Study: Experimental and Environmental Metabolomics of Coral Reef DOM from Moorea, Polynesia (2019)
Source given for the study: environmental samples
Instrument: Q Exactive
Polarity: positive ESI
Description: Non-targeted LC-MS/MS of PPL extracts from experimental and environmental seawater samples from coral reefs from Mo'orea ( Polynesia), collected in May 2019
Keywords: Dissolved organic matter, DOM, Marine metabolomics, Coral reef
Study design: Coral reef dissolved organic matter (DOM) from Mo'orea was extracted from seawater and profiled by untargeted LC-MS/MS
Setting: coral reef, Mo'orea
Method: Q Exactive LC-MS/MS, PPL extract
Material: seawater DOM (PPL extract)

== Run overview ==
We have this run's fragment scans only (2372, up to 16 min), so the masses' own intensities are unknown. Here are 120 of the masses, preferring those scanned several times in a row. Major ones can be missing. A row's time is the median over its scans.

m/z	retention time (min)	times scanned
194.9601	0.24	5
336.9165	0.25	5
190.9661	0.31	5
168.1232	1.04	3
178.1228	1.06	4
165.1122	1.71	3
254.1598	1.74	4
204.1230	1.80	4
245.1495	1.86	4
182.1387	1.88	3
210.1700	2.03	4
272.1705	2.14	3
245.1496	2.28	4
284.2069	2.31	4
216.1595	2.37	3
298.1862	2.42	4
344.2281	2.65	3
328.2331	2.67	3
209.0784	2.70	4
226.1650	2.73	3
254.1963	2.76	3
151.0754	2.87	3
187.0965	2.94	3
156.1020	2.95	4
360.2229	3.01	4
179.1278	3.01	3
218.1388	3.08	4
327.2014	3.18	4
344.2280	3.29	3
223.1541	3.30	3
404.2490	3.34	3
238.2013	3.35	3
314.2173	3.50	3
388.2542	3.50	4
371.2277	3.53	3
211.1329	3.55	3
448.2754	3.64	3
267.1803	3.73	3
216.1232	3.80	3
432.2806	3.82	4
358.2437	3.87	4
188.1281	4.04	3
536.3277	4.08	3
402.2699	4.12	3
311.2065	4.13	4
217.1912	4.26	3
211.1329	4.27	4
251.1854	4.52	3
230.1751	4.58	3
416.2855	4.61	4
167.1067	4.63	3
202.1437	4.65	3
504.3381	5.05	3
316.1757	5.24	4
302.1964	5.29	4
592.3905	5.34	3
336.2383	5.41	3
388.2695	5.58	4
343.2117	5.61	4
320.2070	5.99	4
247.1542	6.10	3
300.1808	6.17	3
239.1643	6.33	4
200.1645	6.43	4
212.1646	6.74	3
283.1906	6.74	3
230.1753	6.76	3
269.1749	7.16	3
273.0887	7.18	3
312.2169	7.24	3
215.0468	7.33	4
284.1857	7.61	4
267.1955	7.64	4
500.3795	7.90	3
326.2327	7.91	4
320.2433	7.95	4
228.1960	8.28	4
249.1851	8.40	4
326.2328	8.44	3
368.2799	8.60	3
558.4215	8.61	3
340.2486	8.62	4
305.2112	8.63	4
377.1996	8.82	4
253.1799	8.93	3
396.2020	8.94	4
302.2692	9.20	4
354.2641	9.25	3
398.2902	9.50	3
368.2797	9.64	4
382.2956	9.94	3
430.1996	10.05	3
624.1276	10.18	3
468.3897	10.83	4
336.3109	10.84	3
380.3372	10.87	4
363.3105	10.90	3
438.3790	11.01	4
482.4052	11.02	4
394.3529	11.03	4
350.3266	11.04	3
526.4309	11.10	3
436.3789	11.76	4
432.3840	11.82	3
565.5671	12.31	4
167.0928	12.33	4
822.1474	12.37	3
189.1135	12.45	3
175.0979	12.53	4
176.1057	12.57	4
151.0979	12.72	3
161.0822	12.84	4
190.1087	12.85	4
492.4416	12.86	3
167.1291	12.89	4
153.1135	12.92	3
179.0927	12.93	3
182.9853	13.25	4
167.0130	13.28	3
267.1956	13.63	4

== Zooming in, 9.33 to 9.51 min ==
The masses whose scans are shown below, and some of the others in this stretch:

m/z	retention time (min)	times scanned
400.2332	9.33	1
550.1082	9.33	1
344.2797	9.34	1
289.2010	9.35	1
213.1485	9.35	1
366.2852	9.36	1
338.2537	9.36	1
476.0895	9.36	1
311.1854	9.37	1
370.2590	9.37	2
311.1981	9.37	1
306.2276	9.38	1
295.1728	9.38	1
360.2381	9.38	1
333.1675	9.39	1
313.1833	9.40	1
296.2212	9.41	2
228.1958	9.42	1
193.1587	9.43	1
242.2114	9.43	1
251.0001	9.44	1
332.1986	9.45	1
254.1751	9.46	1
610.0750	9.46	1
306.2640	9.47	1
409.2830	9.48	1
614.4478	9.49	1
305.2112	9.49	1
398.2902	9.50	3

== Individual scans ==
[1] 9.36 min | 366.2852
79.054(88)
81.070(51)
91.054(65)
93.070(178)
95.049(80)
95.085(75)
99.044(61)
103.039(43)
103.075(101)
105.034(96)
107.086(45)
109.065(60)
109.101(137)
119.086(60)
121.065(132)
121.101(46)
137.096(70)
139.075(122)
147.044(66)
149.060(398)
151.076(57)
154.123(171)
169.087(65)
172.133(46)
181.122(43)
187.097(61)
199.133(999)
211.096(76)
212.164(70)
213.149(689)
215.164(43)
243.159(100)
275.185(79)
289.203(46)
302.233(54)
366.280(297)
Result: Ion formula probably C18H40NO6+. Another ion of the same compound would help confirm this. Estimated probability 0.83.
Assigned peaks:
- m/z 302.233 C16H32NO4+
- m/z 199.133 C11H19O3+
- m/z 187.097 C9H15O4+
- m/z 181.122 C11H17O2+
- m/z 172.133 C9H18NO2+
- m/z 169.087 C9H13O3+
- m/z 154.123 C9H16NO+
- m/z 151.076 C9H11O2+
- m/z 149.060 C9H9O2+
- m/z 139.075 C8H11O2+
- m/z 137.096 C9H13O+
- m/z 121.101 C9H13+
- m/z 121.065 C8H9O+
- m/z 119.086 C9H11+
- m/z 109.101 C8H13+
- m/z 109.065 C7H9O+
- m/z 107.086 C8H11+
- m/z 105.034 C7H5O+
- m/z 103.075 C5H11O2+
- m/z 103.039 C4H7O3+
- m/z 99.044 C5H7O2+
- m/z 95.085 C7H11+
- m/z 95.049 C6H7O+
- m/z 93.070 C7H9+
- m/z 91.054 C7H7+
- m/z 81.070 C6H9+
- m/z 79.054 C6H7+

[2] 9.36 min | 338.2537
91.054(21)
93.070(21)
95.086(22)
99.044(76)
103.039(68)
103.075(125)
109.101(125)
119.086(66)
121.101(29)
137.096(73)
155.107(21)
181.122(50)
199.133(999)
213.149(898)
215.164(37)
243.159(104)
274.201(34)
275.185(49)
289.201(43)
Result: Ion C16H36NO6+, likely [M+NH4]+ of C16H32O6; structure open. Some main peaks are unassigned, so the spectrum may be mixed.

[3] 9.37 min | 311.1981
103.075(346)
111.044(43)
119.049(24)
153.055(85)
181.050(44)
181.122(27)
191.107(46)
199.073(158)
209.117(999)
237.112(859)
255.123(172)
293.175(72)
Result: Low-mass fragments fit 153.055 C8H9O3+, 103.075 C5H11O2+. No confident formula. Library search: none.

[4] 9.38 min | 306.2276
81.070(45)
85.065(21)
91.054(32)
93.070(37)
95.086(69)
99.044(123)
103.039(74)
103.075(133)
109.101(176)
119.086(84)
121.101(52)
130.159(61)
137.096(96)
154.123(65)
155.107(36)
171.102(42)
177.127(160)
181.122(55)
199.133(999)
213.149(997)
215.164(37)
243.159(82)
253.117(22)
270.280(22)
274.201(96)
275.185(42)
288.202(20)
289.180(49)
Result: The ion is C15H32NO5+. Another ion of the same compound would help confirm this. Estimated probability 0.94.
Assigned peaks:
- m/z 275.185 C14H27O5+
- m/z 274.201 C14H28NO4+
- m/z 243.159 C13H23O4+
- m/z 213.149 C12H21O3+
- m/z 177.127 C12H17O+
- m/z 154.123 C9H16NO+
- m/z 137.096 C9H13O+
- m/z 121.101 C9H13+
- m/z 119.086 C9H11+
- m/z 109.101 C8H13+
- m/z 103.075 C5H11O2+
- m/z 103.039 C4H7O3+
- m/z 99.044 C5H7O2+
- m/z 95.086 C7H11+
- m/z 81.070 C6H9+

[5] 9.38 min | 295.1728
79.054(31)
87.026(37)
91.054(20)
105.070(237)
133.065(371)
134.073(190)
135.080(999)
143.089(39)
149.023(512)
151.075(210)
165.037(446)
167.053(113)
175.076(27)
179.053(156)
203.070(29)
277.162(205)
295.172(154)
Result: Ion formula probably C17H27O2S+. Estimated probability 0.79.
Assigned peaks:
- m/z 295.172 precursor
- m/z 277.162 C17H25OS+
- m/z 179.053 C10H11OS+
- m/z 167.053 C9H11OS+
- m/z 165.037 C9H9OS+
- m/z 151.075 C9H11O2+
- m/z 135.080 C9H11O+
- m/z 134.073 C9H10O+•
- m/z 133.065 C9H9O+
- m/z 105.070 C8H9+

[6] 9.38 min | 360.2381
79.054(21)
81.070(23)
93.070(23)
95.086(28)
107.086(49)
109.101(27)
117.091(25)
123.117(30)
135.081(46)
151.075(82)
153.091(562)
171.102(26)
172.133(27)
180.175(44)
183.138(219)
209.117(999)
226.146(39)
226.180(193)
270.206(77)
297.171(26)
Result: Ion formula probably C18H34NO6+. A better scan would help confirm this. Some main peaks are unassigned, so the spectrum may be mixed.

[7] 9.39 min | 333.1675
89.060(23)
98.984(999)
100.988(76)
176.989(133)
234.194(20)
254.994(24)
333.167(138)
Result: Ion C17H26NaO5+, likely [M+Na]+ of C17H26O5; structure open. Another ion of the same compound would help confirm this. Estimated probability 0.83.

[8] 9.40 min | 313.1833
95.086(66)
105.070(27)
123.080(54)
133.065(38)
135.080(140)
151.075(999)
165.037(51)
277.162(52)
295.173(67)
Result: Ion formula probably C17H29O3S+. Estimated probability 0.55.
Assigned peaks:
- m/z 295.173 C17H27O2S+
- m/z 277.162 C17H25OS+
- m/z 165.037 C9H9OS+
- m/z 151.075 C9H11O2+
- m/z 135.080 C9H11O+
- m/z 123.080 C8H11O+
- m/z 95.086 C7H11+

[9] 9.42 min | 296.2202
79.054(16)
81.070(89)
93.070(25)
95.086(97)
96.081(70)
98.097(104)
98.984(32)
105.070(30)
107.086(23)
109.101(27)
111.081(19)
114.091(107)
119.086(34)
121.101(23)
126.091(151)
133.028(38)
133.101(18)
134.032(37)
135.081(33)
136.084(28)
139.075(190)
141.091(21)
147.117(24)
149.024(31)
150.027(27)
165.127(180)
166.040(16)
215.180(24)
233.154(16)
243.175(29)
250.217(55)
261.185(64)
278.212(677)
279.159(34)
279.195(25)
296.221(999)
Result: Low-mass fragments fit 165.127 C11H17O+, 139.075 C8H11O2+, 126.091 C7H12NO+, 114.091 C6H12NO+, 98.097 C6H12N+, 96.081 C6H10N+, 95.086 C7H11+, 81.070 C6H9+. No confident formula. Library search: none.

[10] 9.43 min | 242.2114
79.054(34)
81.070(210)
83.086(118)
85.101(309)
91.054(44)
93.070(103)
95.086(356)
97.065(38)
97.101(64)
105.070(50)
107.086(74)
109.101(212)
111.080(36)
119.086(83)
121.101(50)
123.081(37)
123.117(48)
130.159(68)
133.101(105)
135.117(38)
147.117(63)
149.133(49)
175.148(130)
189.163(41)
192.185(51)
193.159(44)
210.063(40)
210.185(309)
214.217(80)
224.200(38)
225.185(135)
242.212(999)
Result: [M+H]+ of C14H27NO2; a weak lead is methyl (Z)-13-aminotridec-8-enoate, COC(=O)CCCCCCC=CCCCCN or something close to it. Estimated probability 0.53.
Assigned peaks:
- m/z 242.212 precursor
- m/z 225.185 C14H25O2+
- m/z 224.200 C14H26NO+
- m/z 214.217 C13H28NO+
- m/z 210.185 C13H24NO+
- m/z 193.159 C13H21O+
- m/z 189.163 C14H21+
- m/z 175.148 C13H19+
- m/z 149.133 C11H17+
- m/z 147.117 C11H15+
- m/z 133.101 C10H13+
- m/z 130.159 C8H20N+
- m/z 123.117 C9H15+
- m/z 123.081 C8H11O+
- m/z 121.101 C9H13+
- m/z 119.086 C9H11+
- m/z 111.080 C7H11O+
- m/z 109.101 C8H13+
- m/z 107.086 C8H11+
- m/z 105.070 C8H9+
- m/z 97.101 C7H13+
- m/z 97.065 C6H9O+
- m/z 95.086 C7H11+
- m/z 93.070 C7H9+
- m/z 91.054 C7H7+
- m/z 85.101 C6H13+
- m/z 83.086 C6H11+
- m/z 81.070 C6H9+
- m/z 79.054 C6H7+

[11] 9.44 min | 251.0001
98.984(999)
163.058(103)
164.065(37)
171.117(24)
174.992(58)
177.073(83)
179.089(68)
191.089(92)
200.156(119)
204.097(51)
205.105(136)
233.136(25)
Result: [M+H]+ of C6H13Cl2O4P; best candidate, uncertain: Bis-(1-chloro-2-propyl) phosphate, CC(CCl)OP(=O)(O)OC(C)CCl. Estimated probability 0.50. Class: Organic phosphoric acids and derivatives.
Possible structures for C6H13Cl2O4P [M+H]+ (probability):
- Bis-(1-chloro-2-propyl) phosphate, CC(CCl)OP(=O)(O)OC(C)CCl (50%)
- bis(2-chloropropyl) hydrogen phosphate, CC(Cl)COP(=O)(O)OCC(C)Cl (4%)
- not listed (46%)

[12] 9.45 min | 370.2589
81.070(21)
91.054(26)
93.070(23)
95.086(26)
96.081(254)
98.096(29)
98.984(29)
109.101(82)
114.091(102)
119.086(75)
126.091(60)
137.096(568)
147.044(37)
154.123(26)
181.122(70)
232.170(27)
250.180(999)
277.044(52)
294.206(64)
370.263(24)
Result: Ion C20H36NO5+, likely [M+H]+ of C20H35NO5; structure open. Estimated probability 0.72.
Assigned peaks:
- m/z 370.263 precursor
- m/z 294.206 C17H28NO3+
- m/z 250.180 C15H24NO2+
- m/z 181.122 C11H17O2+
- m/z 137.096 C9H13O+
- m/z 126.091 C7H12NO+
- m/z 119.086 C9H11+
- m/z 114.091 C6H12NO+
- m/z 109.101 C8H13+
- m/z 96.081 C6H10N+

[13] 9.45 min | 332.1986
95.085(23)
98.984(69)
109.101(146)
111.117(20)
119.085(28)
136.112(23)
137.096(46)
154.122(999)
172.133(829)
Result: Ion formula probably C18H31KNO2+. Another ion of the same compound would help confirm this. Estimated probability 0.63.
Assigned peaks:
- m/z 172.133 C9H18NO2+
- m/z 154.122 C9H16NO+
- m/z 137.096 C9H13O+
- m/z 109.101 C8H13+
- m/z 98.984 C2H4KO2+

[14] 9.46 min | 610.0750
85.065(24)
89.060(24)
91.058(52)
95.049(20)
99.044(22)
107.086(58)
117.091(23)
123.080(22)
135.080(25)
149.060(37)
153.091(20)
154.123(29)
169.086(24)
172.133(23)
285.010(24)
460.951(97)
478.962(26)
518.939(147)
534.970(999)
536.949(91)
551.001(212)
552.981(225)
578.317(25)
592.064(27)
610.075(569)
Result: Precursor loses C3H9N to 551.001. Low-mass fragments fit 107.086 C8H11+. No confident formula. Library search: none.

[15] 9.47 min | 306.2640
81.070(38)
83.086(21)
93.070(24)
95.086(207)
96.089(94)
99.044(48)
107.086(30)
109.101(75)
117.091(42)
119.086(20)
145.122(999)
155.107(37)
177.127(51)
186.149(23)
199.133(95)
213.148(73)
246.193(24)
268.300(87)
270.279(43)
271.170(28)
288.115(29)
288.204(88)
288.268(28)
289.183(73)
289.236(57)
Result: Ion formula probably C16H36NO4+. A better scan would help confirm this. Estimated probability 0.74.
Assigned peaks:
- m/z 145.122 C8H17O2+
- m/z 117.091 C6H13O2+
- m/z 109.101 C8H13+
- m/z 99.044 C5H7O2+
- m/z 95.086 C7H11+

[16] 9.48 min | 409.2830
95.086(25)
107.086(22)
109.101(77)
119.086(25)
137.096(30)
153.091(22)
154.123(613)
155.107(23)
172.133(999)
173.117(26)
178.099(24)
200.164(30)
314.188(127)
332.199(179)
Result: Low-mass fragments fit 172.133 C9H18NO2+, 154.123 C9H16NO+, 109.101 C8H13+. No confident formula. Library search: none.

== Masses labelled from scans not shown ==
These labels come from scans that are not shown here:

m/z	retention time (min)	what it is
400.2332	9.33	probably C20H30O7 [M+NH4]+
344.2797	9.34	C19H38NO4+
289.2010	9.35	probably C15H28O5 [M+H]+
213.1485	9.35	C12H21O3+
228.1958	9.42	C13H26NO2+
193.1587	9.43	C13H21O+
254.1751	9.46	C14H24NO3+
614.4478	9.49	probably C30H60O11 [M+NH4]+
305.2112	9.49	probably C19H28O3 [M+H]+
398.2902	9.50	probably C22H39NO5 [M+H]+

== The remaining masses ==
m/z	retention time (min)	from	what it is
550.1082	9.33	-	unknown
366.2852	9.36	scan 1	tentatively C18H40NO6+
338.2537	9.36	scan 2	probably C16H32O6 [M+NH4]+ (the spectrum may be mixed)
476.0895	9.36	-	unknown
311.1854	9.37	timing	probably [M+H]+ of the molecule that gives 333.1675 (C17H26O5)
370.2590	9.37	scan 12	probably C20H35NO5 [M+H]+
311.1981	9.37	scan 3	unknown
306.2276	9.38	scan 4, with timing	probably [M+NH4]+ of the molecule that gives 289.2010 (C15H28O5)
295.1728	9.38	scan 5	tentatively C17H27O2S+
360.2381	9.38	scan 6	tentatively C18H34NO6+ (the spectrum may be mixed)
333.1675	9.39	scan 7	probably C17H26O5 [M+Na]+
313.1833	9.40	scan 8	tentatively C17H29O3S+
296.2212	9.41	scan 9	unknown
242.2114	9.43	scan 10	tentatively methyl (Z)-13-aminotridec-8-enoate or an isomer, C14H27NO2 [M+H]+
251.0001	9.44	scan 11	tentatively Bis-(1-chloro-2-propyl) phosphate, C6H13Cl2O4P [M+H]+, usually a lab contaminant
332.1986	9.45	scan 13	tentatively C18H31KNO2+
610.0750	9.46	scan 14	unknown
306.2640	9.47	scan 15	tentatively C16H36NO4+
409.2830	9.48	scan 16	unknown

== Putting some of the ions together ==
- At 9.35 min, 2 masses probably come from one molecule, C15H28O5: 289.2010 [M+H]+ and 306.2276 [M+NH4]+.
- At 9.39 min, 2 masses probably come from one molecule, C17H26O5: 333.1675 [M+Na]+ and 311.1854 [M+H]+.